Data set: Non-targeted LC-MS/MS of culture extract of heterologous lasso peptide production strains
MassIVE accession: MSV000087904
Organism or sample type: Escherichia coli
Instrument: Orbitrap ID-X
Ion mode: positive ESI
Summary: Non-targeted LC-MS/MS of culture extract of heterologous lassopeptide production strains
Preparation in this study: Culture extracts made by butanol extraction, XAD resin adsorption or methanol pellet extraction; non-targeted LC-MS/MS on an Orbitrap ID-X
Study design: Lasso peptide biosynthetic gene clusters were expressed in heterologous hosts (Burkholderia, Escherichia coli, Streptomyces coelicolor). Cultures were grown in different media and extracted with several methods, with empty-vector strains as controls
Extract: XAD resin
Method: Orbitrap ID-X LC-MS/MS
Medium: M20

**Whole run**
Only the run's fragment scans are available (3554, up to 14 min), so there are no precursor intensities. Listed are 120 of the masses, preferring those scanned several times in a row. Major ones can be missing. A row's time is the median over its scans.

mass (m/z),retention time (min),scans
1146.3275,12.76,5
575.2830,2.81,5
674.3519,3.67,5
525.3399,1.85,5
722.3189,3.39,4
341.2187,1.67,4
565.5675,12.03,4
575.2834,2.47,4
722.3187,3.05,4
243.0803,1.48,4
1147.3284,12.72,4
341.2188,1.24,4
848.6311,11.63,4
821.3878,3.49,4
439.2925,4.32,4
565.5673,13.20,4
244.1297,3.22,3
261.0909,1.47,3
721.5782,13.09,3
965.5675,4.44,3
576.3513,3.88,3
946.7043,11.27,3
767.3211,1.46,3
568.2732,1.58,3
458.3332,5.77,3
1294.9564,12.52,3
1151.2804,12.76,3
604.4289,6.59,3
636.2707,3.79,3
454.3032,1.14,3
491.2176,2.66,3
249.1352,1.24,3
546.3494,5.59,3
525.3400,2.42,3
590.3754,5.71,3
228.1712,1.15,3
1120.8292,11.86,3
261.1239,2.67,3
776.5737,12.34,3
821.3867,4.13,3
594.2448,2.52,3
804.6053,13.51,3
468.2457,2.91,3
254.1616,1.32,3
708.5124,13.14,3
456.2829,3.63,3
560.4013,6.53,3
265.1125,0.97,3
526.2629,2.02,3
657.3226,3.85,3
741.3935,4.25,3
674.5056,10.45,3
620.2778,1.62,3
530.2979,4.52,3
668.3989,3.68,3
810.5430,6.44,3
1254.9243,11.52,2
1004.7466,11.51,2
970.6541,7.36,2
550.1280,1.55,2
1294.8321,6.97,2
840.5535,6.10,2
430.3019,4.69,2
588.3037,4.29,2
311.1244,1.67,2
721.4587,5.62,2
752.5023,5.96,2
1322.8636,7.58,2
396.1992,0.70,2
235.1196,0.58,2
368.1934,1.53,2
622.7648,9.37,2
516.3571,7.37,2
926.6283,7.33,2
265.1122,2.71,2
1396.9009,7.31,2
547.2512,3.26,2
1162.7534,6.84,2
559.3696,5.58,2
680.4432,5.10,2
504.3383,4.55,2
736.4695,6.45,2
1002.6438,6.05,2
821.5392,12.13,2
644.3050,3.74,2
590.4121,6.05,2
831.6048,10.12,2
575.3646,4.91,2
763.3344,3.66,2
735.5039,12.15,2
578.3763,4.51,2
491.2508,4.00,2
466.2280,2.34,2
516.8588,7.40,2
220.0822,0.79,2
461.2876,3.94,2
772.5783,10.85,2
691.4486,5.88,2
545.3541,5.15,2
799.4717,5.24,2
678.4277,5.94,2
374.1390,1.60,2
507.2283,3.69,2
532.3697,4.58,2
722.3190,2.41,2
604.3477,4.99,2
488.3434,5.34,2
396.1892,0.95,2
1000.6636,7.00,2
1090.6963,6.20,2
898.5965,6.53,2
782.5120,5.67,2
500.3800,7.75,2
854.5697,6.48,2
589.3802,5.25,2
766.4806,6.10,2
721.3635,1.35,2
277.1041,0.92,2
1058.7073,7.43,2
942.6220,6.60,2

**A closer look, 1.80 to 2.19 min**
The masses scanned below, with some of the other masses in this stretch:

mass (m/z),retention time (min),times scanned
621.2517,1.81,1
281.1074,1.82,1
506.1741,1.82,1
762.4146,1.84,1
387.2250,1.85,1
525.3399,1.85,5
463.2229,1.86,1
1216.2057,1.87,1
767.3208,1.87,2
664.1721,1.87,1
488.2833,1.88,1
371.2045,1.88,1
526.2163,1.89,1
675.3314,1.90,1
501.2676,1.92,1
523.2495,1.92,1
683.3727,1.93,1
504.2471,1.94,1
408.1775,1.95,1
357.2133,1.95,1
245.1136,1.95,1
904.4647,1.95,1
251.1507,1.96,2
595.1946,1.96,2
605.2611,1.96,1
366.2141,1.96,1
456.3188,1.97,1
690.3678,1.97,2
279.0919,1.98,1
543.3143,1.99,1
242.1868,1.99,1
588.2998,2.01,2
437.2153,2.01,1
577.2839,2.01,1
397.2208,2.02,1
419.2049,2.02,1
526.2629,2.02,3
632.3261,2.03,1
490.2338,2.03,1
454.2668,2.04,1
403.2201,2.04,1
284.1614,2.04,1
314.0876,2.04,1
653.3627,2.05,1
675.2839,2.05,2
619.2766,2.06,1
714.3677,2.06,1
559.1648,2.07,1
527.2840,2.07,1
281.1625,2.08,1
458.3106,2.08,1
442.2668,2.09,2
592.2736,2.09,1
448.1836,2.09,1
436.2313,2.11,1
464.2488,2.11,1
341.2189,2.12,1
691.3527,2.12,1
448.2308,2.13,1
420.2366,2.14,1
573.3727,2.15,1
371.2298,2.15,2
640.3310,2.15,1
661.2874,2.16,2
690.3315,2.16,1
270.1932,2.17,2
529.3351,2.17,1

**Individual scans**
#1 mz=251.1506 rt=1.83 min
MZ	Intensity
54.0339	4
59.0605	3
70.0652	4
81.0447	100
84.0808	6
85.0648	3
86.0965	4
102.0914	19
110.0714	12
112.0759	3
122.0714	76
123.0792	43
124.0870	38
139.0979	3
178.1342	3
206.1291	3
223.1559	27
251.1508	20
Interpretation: Ion C12H19N4O2+, likely [M+H]+ of C12H18N4O2; structure open. Estimated probability 0.73. Likely class: Diazines.
Candidates for C12H18N4O2 [M+H]+, with the chance of each: CC(=CCCO)N(C=O)Cc1cnc(C)nc1N, p=0.19 | CCC(=O)C(C)N(C=O)Cc1cnc(C)nc1N (in silico), p=0.09 | something else, p=0.72
Fragment ions: 70.0652 C4H8N+ | 81.0447 C4H5N2+ | 84.0808 C5H10N+ | 102.0914 C5H12NO+ | 110.0714 C5H8N3+ | 122.0714 C6H8N3+ | 123.0792 C6H9N3+• | 124.0870 C6H10N3+ | 223.1559 C11H19N4O+ | 251.1508 C12H19N4O2+ precursor

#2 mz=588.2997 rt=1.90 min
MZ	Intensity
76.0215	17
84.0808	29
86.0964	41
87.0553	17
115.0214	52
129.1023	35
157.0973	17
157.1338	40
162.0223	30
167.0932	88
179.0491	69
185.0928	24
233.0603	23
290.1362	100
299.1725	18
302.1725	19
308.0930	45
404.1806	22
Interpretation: Best ion formula, uncertain: C24H42N7O10+. This scan alone may not settle the call. Estimated probability 0.66.
Fragment ions: 84.0808 C5H10N+ | 86.0964 C5H12N+ | 87.0553 C3H7N2O+ | 129.1023 C6H13N2O+ | 157.0973 C7H13N2O2+ | 157.1338 C8H17N2O+ | 167.0932 C7H11N4O+ | 179.0491 C13H7O+ | 185.0928 C8H13N2O3+ | 233.0603 C16H9O2+ | 290.1362 C12H16N7O2+ | 299.1725 C13H23N4O4+ | 302.1725 C14H20N7O+ | 404.1806 C17H28N2O9+•

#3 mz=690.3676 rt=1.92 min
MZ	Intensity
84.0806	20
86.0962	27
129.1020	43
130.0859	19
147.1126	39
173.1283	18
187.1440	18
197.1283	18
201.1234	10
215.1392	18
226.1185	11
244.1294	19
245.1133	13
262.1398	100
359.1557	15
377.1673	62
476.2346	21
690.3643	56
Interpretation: Ion C29H52N7O12+, likely [M+H]+ of C29H51N7O12; structure open. Estimated probability 0.96.
Fragment ions: 84.0806 C5H10N+ | 86.0962 C5H12N+ | 129.1020 C6H13N2O+ | 130.0859 C6H12NO2+ | 147.1126 C6H15N2O2+ | 173.1283 C8H17N2O2+ | 187.1440 C9H19N2O2+ | 197.1283 C10H17N2O2+ | 201.1234 C9H17N2O3+ | 215.1392 C10H19N2O3+ | 226.1185 C10H16N3O3+ | 244.1294 C10H18N3O4+ | 245.1133 C10H17N2O5+ | 262.1398 C10H20N3O5+ | 377.1673 C14H25N4O8+ | 476.2346 C19H34N5O9+ | 690.3643 C29H52N7O12+ precursor

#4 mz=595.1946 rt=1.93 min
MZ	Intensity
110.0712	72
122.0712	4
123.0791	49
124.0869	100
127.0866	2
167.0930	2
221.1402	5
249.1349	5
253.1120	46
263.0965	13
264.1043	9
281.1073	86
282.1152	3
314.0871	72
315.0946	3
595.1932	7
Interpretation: Small ions: 124.0869 C6H10N3+, 110.0712 C5H8N3+.

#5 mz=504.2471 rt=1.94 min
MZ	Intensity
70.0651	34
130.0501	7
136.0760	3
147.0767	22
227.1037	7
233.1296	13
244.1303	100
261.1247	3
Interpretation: Composition C24H34N5O7+; not identified further. Estimated probability 1.00. Likely class: Polypeptides.
Fragment ions: 70.0651 C4H8N+ | 130.0501 C5H8NO3+ | 147.0767 C5H11N2O3+ | 227.1037 C10H15N2O4+

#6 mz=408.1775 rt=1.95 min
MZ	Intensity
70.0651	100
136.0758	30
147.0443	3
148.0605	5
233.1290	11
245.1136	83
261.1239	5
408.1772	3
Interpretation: Likely Tyr-Pro-Glu, NC(Cc1ccc(O)cc1)C(=O)N1CCCC1C(=O)NC(CCC(=O)O)C(=O)O or a close isomer (C19H25N3O7, [M+H]+). Estimated probability 0.77. Likely class: Polypeptides.
Fragment ions: 70.0651 C4H8N+ | 136.0758 C8H10NO+ | 148.0605 C5H10NO4+ | 233.1290 C13H17N2O2+ | 245.1136 C10H17N2O5+ | 261.1239 C14H17N2O3+ | 408.1772 C19H26N3O7+ precursor

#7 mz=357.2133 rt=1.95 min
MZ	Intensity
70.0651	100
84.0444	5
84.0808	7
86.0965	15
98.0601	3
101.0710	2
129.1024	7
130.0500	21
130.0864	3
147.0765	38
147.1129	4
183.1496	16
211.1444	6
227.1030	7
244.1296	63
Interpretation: Ion C16H29N4O5+, likely [M+H]+ of C16H28N4O5; structure open. Estimated probability 1.00.
Candidates for C16H28N4O5 [M+H]+, with the chance of each: Leu-Pro-Gln, CC(C)CC(N)C(=O)N1CCCC1C(=O)NC(CCC(N)=O)C(=O)O, p=0.24 | Ile-Pro-Gln, CCC(C)C(N)C(=O)N1CCCC1C(=O)NC(CCC(N)=O)C(=O)O, p=0.15 | something else, p=0.61
Fragment ions: 70.0651 C4H8N+ | 84.0444 C4H6NO+ | 84.0808 C5H10N+ | 86.0965 C5H12N+ | 129.1024 C6H13N2O+ | 130.0500 C5H8NO3+ | 147.0765 C5H11N2O3+ | 147.1129 C6H15N2O2+ | 183.1496 C10H19N2O+ | 211.1444 C11H19N2O2+ | 227.1030 C10H15N2O4+ | 244.1296 C10H18N3O4+

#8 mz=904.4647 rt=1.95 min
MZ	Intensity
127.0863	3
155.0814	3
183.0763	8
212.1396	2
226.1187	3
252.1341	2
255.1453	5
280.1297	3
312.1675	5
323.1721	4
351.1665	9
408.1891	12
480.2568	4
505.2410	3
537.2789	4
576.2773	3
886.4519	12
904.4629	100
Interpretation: Losses from the precursor: H2O to 886.4519. Small ions: 155.0814 C7H11N2O2+, 127.0863 C6H11N2O+.

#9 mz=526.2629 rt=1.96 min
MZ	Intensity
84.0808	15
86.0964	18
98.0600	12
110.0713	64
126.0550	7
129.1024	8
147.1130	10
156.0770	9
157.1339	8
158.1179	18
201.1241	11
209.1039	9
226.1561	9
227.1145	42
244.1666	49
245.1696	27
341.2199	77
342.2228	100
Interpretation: Composition C22H36N7O8+; not identified further. Estimated probability 0.94.
Fragment ions: 84.0808 C5H10N+ | 86.0964 C5H12N+ | 98.0600 C5H8NO+ | 110.0713 C5H8N3+ | 126.0550 C6H8NO2+ | 129.1024 C6H13N2O+ | 147.1130 C6H15N2O2+ | 156.0770 C6H10N3O2+ | 157.1339 C8H17N2O+ | 158.1179 C8H16NO2+ | 201.1241 C9H17N2O3+ | 209.1039 C9H13N4O2+ | 226.1561 C11H20N3O2+ | 227.1145 C9H15N4O3+ | 244.1666 C11H22N3O3+

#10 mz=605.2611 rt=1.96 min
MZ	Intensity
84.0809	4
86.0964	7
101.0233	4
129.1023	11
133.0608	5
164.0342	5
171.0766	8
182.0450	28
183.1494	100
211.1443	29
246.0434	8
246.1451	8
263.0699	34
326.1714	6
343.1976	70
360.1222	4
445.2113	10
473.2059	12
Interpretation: Small ions: 171.0766 C7H11N2O3+, 129.1023 C6H13N2O+, 86.0964 C5H12N+.

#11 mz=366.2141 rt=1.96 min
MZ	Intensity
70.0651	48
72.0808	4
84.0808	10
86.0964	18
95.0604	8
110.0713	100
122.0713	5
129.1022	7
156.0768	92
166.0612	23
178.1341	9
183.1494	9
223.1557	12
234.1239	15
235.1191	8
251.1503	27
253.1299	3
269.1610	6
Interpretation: [M+H]+ of C17H27N5O4; a weak lead is CC(C)CC(NC(=O)C1CCCN1)C(=O)NC(Cc1cnc[nH]1)C(=O)O or something close to it. Estimated probability 0.51. Likely class: Carboxylic acids and derivatives.
Candidates for C17H27N5O4 [M+H]+, with the chance of each: CC(C)CC(NC(=O)C1CCCN1)C(=O)NC(Cc1cnc[nH]1)C(=O)O, p=0.18 | CCC(C)C(NC(=O)C1CCCN1)C(=O)NC(Cc1cnc[nH]1)C(=O)O, p=0.08 | something else, p=0.74
Fragment ions: 70.0651 C4H8N+ | 72.0808 C4H10N+ | 84.0808 C5H10N+ | 86.0964 C5H12N+ | 95.0604 C5H7N2+ | 110.0713 C5H8N3+ | 122.0713 C6H8N3+ | 129.1022 C6H13N2O+ | 156.0768 C6H10N3O2+ | 166.0612 C7H8N3O2+ | 178.1341 C10H16N3+ | 183.1494 C10H19N2O+ | 223.1557 C11H19N4O+ | 234.1239 C12H16N3O2+ | 235.1191 C11H15N4O2+ | 251.1503 C12H19N4O2+ | 269.1610 C12H21N4O3+

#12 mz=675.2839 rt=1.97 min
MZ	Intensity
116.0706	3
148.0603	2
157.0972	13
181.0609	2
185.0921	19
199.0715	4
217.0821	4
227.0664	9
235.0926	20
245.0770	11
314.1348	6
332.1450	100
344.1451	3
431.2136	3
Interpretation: Ion C27H43N6O14+, likely [M+H]+ of C27H42N6O14; structure open. Estimated probability 0.98.
Fragment ions: 157.0972 C7H13N2O2+ | 185.0921 C8H13N2O3+ | 199.0715 C8H11N2O4+ | 217.0821 C8H13N2O5+ | 227.0664 C9H11N2O5+ | 235.0926 C8H15N2O6+ | 245.0770 C9H13N2O6+ | 314.1348 C13H20N3O6+ | 332.1450 C13H22N3O7+

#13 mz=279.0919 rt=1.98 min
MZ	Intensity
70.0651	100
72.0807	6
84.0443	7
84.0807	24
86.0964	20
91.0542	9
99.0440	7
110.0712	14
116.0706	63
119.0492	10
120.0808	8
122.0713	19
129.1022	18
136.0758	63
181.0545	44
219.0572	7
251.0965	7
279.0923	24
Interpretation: Candidate ion formulas, none certain: C12H15N4O2S+ 0.64. If right, neutral C12H14N4O2S, [M+H]+. If C12H15N4O2S+: peaks explained: 251.0965 C11H15N4OS+, 181.0545 C7H9N4S+, 136.0758 C8H10NO+, 122.0713 C6H8N3+, 120.0808 C8H10N+, 119.0492 C8H7O+, 116.0706 C5H10NO2+, 110.0712 C5H8N3+, 99.0440 C5H7O2+, 91.0542 C7H7+, 84.0807 C5H10N+, 84.0443 C4H6NO+, 72.0807 C4H10N+, 70.0651 C4H8N+.

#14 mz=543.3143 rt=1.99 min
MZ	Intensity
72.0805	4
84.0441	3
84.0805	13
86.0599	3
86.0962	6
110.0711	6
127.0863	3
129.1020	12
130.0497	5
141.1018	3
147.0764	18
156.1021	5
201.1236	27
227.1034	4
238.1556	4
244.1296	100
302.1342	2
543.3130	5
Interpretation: [M+H]+ of C24H42N6O8; a weak lead is CCC(C)C(NC(=O)C(CO)NC(=O)C(N)C(C)C)C(=O)N1CCCC1C(=O)NC(CCC(N)=O)C(=O)O or something close to it. Estimated probability 0.51.
Fragment ions: 84.0805 C5H10N+ | 86.0962 C5H12N+ | 110.0711 C5H8N3+ | 129.1020 C6H13N2O+ | 130.0497 C5H8NO3+ | 147.0764 C5H11N2O3+ | 156.1021 C8H14NO2+ | 201.1236 C9H17N2O3+ | 238.1556 C12H20N3O2+ | 244.1296 C10H18N3O4+ | 543.3130 C24H43N6O8+ precursor

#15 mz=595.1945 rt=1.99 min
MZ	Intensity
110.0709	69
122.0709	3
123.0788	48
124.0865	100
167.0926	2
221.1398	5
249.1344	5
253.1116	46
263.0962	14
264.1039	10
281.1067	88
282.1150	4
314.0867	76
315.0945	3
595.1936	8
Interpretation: Small ions: 124.0865 C6H10N3+, 110.0709 C5H8N3+.

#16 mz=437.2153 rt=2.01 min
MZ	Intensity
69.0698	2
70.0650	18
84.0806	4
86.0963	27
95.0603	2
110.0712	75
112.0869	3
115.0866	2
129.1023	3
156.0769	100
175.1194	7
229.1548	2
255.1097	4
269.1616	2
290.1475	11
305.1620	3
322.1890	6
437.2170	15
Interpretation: Best ion formula, uncertain: C19H29N6O6+. Estimated probability 0.70.
Fragment ions: 70.0650 C4H8N+ | 84.0806 C5H10N+ | 86.0963 C5H12N+ | 110.0712 C5H8N3+ | 156.0769 C6H10N3O2+ | 175.1194 C6H15N4O2+ | 255.1097 C10H15N4O4+ | 437.2170 C19H29N6O6+ precursor

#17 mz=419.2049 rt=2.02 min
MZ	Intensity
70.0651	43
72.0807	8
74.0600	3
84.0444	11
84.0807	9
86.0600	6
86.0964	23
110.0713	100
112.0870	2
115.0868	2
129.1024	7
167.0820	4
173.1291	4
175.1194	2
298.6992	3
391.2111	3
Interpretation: Best ion formula, uncertain: C19H27N6O5+. Another ion of the same compound would help confirm this. Estimated probability 0.64.
Fragment ions: 70.0651 C4H8N+ | 72.0807 C4H10N+ | 84.0444 C4H6NO+ | 84.0807 C5H10N+ | 86.0600 C4H8NO+ | 86.0964 C5H12N+ | 110.0713 C5H8N3+ | 129.1024 C6H13N2O+ | 167.0820 C8H11N2O2+ | 173.1291 C8H17N2O2+

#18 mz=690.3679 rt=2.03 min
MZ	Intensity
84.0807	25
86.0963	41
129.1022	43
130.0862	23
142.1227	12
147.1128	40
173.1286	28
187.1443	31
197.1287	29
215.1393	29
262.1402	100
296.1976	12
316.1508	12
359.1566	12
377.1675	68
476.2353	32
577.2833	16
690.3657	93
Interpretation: Ion C29H52N7O12+, likely [M+H]+ of C29H51N7O12; structure open. Estimated probability 0.98.
Fragment ions: 84.0807 C5H10N+ | 86.0963 C5H12N+ | 129.1022 C6H13N2O+ | 130.0862 C6H12NO2+ | 142.1227 C8H16NO+ | 147.1128 C6H15N2O2+ | 173.1286 C8H17N2O2+ | 187.1443 C9H19N2O2+ | 197.1287 C10H17N2O2+ | 215.1393 C10H19N2O3+ | 262.1402 C10H20N3O5+ | 296.1976 C15H26N3O3+ | 359.1566 C14H23N4O7+ | 377.1675 C14H25N4O8+ | 476.2353 C19H34N5O9+ | 577.2833 C23H41N6O11+ | 690.3657 C29H52N7O12+ precursor

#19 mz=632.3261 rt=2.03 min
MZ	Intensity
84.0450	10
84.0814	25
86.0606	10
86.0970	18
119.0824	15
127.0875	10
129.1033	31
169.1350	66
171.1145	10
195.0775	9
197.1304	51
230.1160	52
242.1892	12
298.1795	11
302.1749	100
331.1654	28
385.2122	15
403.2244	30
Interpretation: Best ion formula, uncertain: C26H46N7O11+. Estimated probability 0.56.
Fragment ions: 84.0450 C4H6NO+ | 84.0814 C5H10N+ | 86.0606 C4H8NO+ | 86.0970 C5H12N+ | 119.0824 C4H11N2O2+ | 127.0875 C6H11N2O+ | 129.1033 C6H13N2O+ | 195.0775 C9H11N2O3+ | 298.1795 C19H24NO2+ | 302.1749 C18H24NO3+ | 331.1654 C18H23N2O4+ | 403.2244 C22H31N2O5+

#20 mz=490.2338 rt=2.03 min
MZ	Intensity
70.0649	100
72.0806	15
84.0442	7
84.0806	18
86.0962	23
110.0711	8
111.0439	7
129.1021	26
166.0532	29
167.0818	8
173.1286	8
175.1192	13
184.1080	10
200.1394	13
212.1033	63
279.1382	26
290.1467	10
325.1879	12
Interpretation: Best ion formula, uncertain: C20H36N5O7S+. Estimated probability 0.53.
Fragment ions: 70.0649 C4H8N+ | 72.0806 C4H10N+ | 84.0442 C4H6NO+ | 84.0806 C5H10N+ | 86.0962 C5H12N+ | 110.0711 C5H8N3+ | 111.0439 C6H7O2+ | 129.1021 C6H13N2O+ | 166.0532 C5H12NO3S+ | 167.0818 C8H11N2O2+ | 173.1286 C8H17N2O2+ | 175.1192 C6H15N4O2+ | 184.1080 C8H14N3O2+ | 200.1394 C9H18N3O2+ | 212.1033 C9H14N3O3+ | 290.1467 C10H20N5O5+ | 325.1879 C15H25N4O4+

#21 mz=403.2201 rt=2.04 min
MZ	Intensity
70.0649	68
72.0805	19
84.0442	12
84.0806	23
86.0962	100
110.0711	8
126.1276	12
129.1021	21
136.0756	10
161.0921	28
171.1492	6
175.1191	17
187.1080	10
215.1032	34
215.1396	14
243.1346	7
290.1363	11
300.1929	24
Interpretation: Small ions: 171.1492 C9H19N2O+, 161.0921 C6H13N2O3+, 136.0756 C8H10NO+, 129.1021 C6H13N2O+, 126.1276 C8H16N+, 110.0711 C5H8N3+, 86.0962 C5H12N+, 84.0806 C5H10N+, 84.0442 C4H6NO+, 72.0805 C4H10N+, 70.0649 C4H8N+.

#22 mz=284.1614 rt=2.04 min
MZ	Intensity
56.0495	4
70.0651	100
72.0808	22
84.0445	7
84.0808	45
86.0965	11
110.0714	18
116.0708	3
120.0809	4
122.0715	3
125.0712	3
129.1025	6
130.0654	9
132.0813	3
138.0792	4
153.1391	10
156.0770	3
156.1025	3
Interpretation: Best ion formula, uncertain: C13H22N3O4+. Another ion of the same compound would help confirm this. Estimated probability 0.78.
Fragment ions: 56.0495 C3H6N+ | 70.0651 C4H8N+ | 72.0808 C4H10N+ | 84.0445 C4H6NO+ | 84.0808 C5H10N+ | 86.0965 C5H12N+ | 110.0714 C5H8N3+ | 120.0809 C8H10N+ | 129.1025 C6H13N2O+ | 130.0654 C9H8N+ | 153.1391 C9H17N2+

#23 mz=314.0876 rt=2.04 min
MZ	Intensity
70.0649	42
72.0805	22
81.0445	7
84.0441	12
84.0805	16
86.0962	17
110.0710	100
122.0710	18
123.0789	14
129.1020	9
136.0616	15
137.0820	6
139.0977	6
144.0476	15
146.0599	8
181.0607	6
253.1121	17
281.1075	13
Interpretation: Small ions: 139.0977 C6H11N4+, 137.0820 C6H9N4+, 136.0616 C5H6N5+, 122.0710 C6H8N3+, 110.0710 C5H8N3+, 86.0962 C5H12N+, 84.0805 C5H10N+, 84.0441 C4H6NO+, 81.0445 C4H5N2+, 72.0805 C4H10N+, 70.0649 C4H8N+.

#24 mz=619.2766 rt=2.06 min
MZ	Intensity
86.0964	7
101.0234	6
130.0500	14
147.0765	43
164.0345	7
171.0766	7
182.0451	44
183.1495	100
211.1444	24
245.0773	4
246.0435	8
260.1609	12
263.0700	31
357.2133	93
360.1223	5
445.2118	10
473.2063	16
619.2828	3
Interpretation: Best ion formula, uncertain: C25H43N6O10S+. Estimated probability 0.56.
Fragment ions: 86.0964 C5H12N+ | 101.0234 C4H5O3+ | 130.0500 C5H8NO3+ | 147.0765 C5H11N2O3+ | 164.0345 C8H6NO3+ | 171.0766 C7H11N2O3+ | 182.0451 C8H8NO4+ | 183.1495 C10H19N2O+ | 211.1444 C11H19N2O2+ | 246.0435 C9H12NO5S+ | 260.1609 C11H22N3O4+ | 360.1223 C14H22N3O6S+ | 473.2063 C20H33N4O7S+ | 619.2828 C25H43N6O10S+ precursor

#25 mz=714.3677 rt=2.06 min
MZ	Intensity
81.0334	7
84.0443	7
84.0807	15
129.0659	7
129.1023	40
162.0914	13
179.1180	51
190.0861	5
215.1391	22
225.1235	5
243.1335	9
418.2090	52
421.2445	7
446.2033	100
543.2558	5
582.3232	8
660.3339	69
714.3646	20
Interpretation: Losses from the precursor: 3 H2O to 660.3339. Small ions: 129.1023 C6H13N2O+, 129.0659 C5H9N2O2+, 84.0807 C5H10N+, 84.0443 C4H6NO+, 81.0334 C5H5O+.

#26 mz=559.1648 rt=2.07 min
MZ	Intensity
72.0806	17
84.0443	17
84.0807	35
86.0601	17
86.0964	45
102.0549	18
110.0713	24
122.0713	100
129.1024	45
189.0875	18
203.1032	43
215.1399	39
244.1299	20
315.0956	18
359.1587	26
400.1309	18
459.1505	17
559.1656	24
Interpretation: Small ions: 129.1024 C6H13N2O+, 122.0713 C6H8N3+, 110.0713 C5H8N3+, 102.0549 C4H8NO2+, 86.0964 C5H12N+, 86.0601 C4H8NO+, 84.0807 C5H10N+, 84.0443 C4H6NO+, 72.0806 C4H10N+.

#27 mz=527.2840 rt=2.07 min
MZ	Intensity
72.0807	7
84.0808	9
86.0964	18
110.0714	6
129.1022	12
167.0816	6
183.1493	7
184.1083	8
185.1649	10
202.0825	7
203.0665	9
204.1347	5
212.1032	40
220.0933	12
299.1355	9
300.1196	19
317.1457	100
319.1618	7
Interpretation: Best ion formula, uncertain: C23H39N6O8+. Estimated probability 0.57.
Fragment ions: 72.0807 C4H10N+ | 84.0808 C5H10N+ | 86.0964 C5H12N+ | 110.0714 C5H8N3+ | 129.1022 C6H13N2O+ | 167.0816 C8H11N2O2+ | 183.1493 C10H19N2O+ | 184.1083 C8H14N3O2+ | 185.1649 C10H21N2O+ | 202.0825 C7H12N3O4+ | 203.0665 C7H11N2O5+ | 204.1347 C8H18N3O3+ | 212.1032 C9H14N3O3+ | 220.0933 C7H14N3O5+ | 299.1355 C12H19N4O5+ | 300.1196 C12H18N3O6+ | 317.1457 C12H21N4O6+ | 319.1618 C12H23N4O6+

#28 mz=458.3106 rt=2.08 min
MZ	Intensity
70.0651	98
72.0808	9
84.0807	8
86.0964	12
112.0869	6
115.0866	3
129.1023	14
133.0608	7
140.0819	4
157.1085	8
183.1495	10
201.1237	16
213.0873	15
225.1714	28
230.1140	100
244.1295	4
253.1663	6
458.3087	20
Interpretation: Ion C20H40N7O5+, likely [M+H]+ of C20H39N7O5; structure open. Estimated probability 0.70.
Fragment ions: 70.0651 C4H8N+ | 72.0808 C4H10N+ | 84.0807 C5H10N+ | 86.0964 C5H12N+ | 112.0869 C5H10N3+ | 129.1023 C6H13N2O+ | 133.0608 C4H9N2O3+ | 157.1085 C6H13N4O+ | 183.1495 C10H19N2O+ | 201.1237 C9H17N2O3+ | 213.0873 C9H13N2O4+ | 225.1714 C11H21N4O+ | 230.1140 C9H16N3O4+ | 244.1295 C10H18N3O4+ | 253.1663 C12H21N4O2+ | 458.3087 C20H40N7O5+ precursor

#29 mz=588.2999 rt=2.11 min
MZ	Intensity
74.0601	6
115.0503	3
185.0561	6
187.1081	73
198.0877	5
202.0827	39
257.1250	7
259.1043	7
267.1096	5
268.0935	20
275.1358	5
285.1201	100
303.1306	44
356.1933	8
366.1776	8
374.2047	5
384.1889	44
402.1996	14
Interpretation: Ion C24H42N7O10+, likely [M+H]+ of C24H41N7O10; structure open. Estimated probability 0.97. Likely class: Carboxylic acids and derivatives.
Fragment ions: 74.0601 C3H8NO+ | 185.0561 C7H9N2O4+ | 187.1081 C8H15N2O3+ | 198.0877 C8H12N3O3+ | 202.0827 C7H12N3O4+ | 257.1250 C10H17N4O4+ | 259.1043 C9H15N4O5+ | 267.1096 C11H15N4O4+ | 275.1358 C10H19N4O5+ | 285.1201 C11H17N4O5+ | 303.1306 C11H19N4O6+ | 356.1933 C15H26N5O5+ | 366.1776 C16H24N5O5+ | 384.1889 C16H26N5O6+ | 402.1996 C16H28N5O7+

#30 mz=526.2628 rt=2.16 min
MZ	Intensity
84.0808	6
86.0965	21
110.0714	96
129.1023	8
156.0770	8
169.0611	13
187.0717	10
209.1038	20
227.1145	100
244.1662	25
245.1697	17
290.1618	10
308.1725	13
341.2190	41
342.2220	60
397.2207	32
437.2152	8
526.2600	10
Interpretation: [M+H]+ of C22H35N7O8; a weak lead is CC(C)CC(NC(=O)CNC(=O)C(N)CCC(=O)O)C(=O)NC(Cc1cnc[nH]1)C(=O)NC(C)C(=O)O or something close to it. Estimated probability 0.51.
Candidates for C22H35N7O8 [M+H]+, with the chance of each: CC(C)CC(NC(=O)CNC(=O)C(N)CCC(=O)O)C(=O)NC(Cc1cnc[nH]1)C(=O)NC(C)C(=O)O, p=0.10 | something else, p=0.90
Fragment ions: 84.0808 C5H10N+ | 86.0965 C5H12N+ | 110.0714 C5H8N3+ | 129.1023 C6H13N2O+ | 156.0770 C6H10N3O2+ | 169.0611 C7H9N2O3+ | 187.0717 C7H11N2O4+ | 209.1038 C9H13N4O2+ | 227.1145 C9H15N4O3+ | 244.1662 C11H22N3O3+ | 290.1618 C14H20N5O2+ | 308.1725 C14H22N5O3+ | 341.2190 C16H29N4O4+ | 397.2207 C17H29N6O5+ | 437.2152 C19H29N6O6+ | 526.2600 C22H36N7O8+ precursor

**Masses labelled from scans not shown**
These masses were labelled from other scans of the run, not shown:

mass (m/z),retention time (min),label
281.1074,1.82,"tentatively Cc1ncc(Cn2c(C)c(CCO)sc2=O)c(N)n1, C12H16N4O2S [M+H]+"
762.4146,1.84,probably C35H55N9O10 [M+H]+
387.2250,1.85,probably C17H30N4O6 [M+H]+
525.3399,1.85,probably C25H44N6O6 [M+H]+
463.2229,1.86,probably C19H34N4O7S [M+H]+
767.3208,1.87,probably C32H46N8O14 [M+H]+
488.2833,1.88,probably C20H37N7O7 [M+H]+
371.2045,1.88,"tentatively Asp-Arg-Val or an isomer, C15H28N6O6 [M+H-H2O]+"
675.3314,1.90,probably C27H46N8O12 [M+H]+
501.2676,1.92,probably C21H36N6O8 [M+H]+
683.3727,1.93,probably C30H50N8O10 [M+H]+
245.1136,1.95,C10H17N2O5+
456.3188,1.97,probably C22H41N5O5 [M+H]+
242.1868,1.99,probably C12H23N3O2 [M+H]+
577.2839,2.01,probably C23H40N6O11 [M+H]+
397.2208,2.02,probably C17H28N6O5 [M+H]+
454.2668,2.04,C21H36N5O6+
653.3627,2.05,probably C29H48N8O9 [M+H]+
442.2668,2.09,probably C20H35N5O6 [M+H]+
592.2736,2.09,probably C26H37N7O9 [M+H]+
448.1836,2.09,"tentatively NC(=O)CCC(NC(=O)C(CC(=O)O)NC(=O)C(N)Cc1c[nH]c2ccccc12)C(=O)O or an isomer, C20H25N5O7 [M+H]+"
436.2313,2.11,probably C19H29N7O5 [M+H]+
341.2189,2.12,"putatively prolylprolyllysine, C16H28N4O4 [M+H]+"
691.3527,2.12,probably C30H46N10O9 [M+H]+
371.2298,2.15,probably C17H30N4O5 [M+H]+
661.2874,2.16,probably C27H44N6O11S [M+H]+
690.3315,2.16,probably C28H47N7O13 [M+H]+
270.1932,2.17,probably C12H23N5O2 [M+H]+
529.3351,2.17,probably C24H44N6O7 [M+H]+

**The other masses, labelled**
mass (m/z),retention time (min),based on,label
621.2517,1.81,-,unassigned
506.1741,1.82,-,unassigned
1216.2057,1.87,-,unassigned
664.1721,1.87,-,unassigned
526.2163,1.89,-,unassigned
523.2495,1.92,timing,probably [M+Na]+ of the molecule that gives 501.2676 (C21H36N6O8)
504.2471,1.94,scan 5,C24H34N5O7+
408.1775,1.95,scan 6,"likely Tyr-Pro-Glu or an isomer, C19H25N3O7 [M+H]+"
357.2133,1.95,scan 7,probably C16H28N4O5 [M+H]+
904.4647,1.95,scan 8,unassigned
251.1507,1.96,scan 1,probably C12H18N4O2 [M+H]+
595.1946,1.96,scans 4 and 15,unassigned
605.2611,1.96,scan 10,unassigned
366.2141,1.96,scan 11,"tentatively CC(C)CC(NC(=O)C1CCCN1)C(=O)NC(Cc1cnc[nH]1)C(=O)O or an isomer, C17H27N5O4 [M+H]+"
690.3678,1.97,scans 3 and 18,probably C29H51N7O12 [M+H]+
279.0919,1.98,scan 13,unassigned
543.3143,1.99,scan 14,"tentatively CCC(C)C(NC(=O)C(CO)NC(=O)C(N)C(C)C)C(=O)N1CCCC1C(=O)NC(CCC(N)=O)C(=O)O or an isomer, C24H42N6O8 [M+H]+"
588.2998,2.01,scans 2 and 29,probably C24H41N7O10 [M+H]+
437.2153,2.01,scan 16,tentatively C19H29N6O6+
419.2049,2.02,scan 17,tentatively C19H27N6O5+
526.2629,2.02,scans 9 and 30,"tentatively CC(C)CC(NC(=O)CNC(=O)C(N)CCC(=O)O)C(=O)NC(Cc1cnc[nH]1)C(=O)NC(C)C(=O)O or an isomer, C22H35N7O8 [M+H]+"
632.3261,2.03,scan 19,tentatively C26H46N7O11+
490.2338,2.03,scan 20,tentatively C20H36N5O7S+
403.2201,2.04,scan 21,unassigned
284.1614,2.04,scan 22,tentatively C13H22N3O4+
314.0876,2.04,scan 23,unassigned
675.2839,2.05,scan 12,probably C27H42N6O14 [M+H]+
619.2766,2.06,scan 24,tentatively C25H43N6O10S+
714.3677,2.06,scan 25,unassigned
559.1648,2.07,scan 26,unassigned
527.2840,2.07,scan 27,tentatively C23H39N6O8+
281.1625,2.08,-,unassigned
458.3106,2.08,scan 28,probably C20H39N7O5 [M+H]+
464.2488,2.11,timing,probably [M+Na]+ of the molecule that gives 442.2668 (C20H35N5O6)
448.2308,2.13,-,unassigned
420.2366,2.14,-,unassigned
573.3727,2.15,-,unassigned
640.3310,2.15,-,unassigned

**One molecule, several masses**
- At 1.92 min, 2 masses probably come from one molecule, C21H36N6O8: 501.2676 [M+H]+ and 523.2495 [M+Na]+.
- At 2.09 min, 2 masses probably come from one molecule, C20H35N5O6: 442.2668 [M+H]+ and 464.2488 [M+Na]+.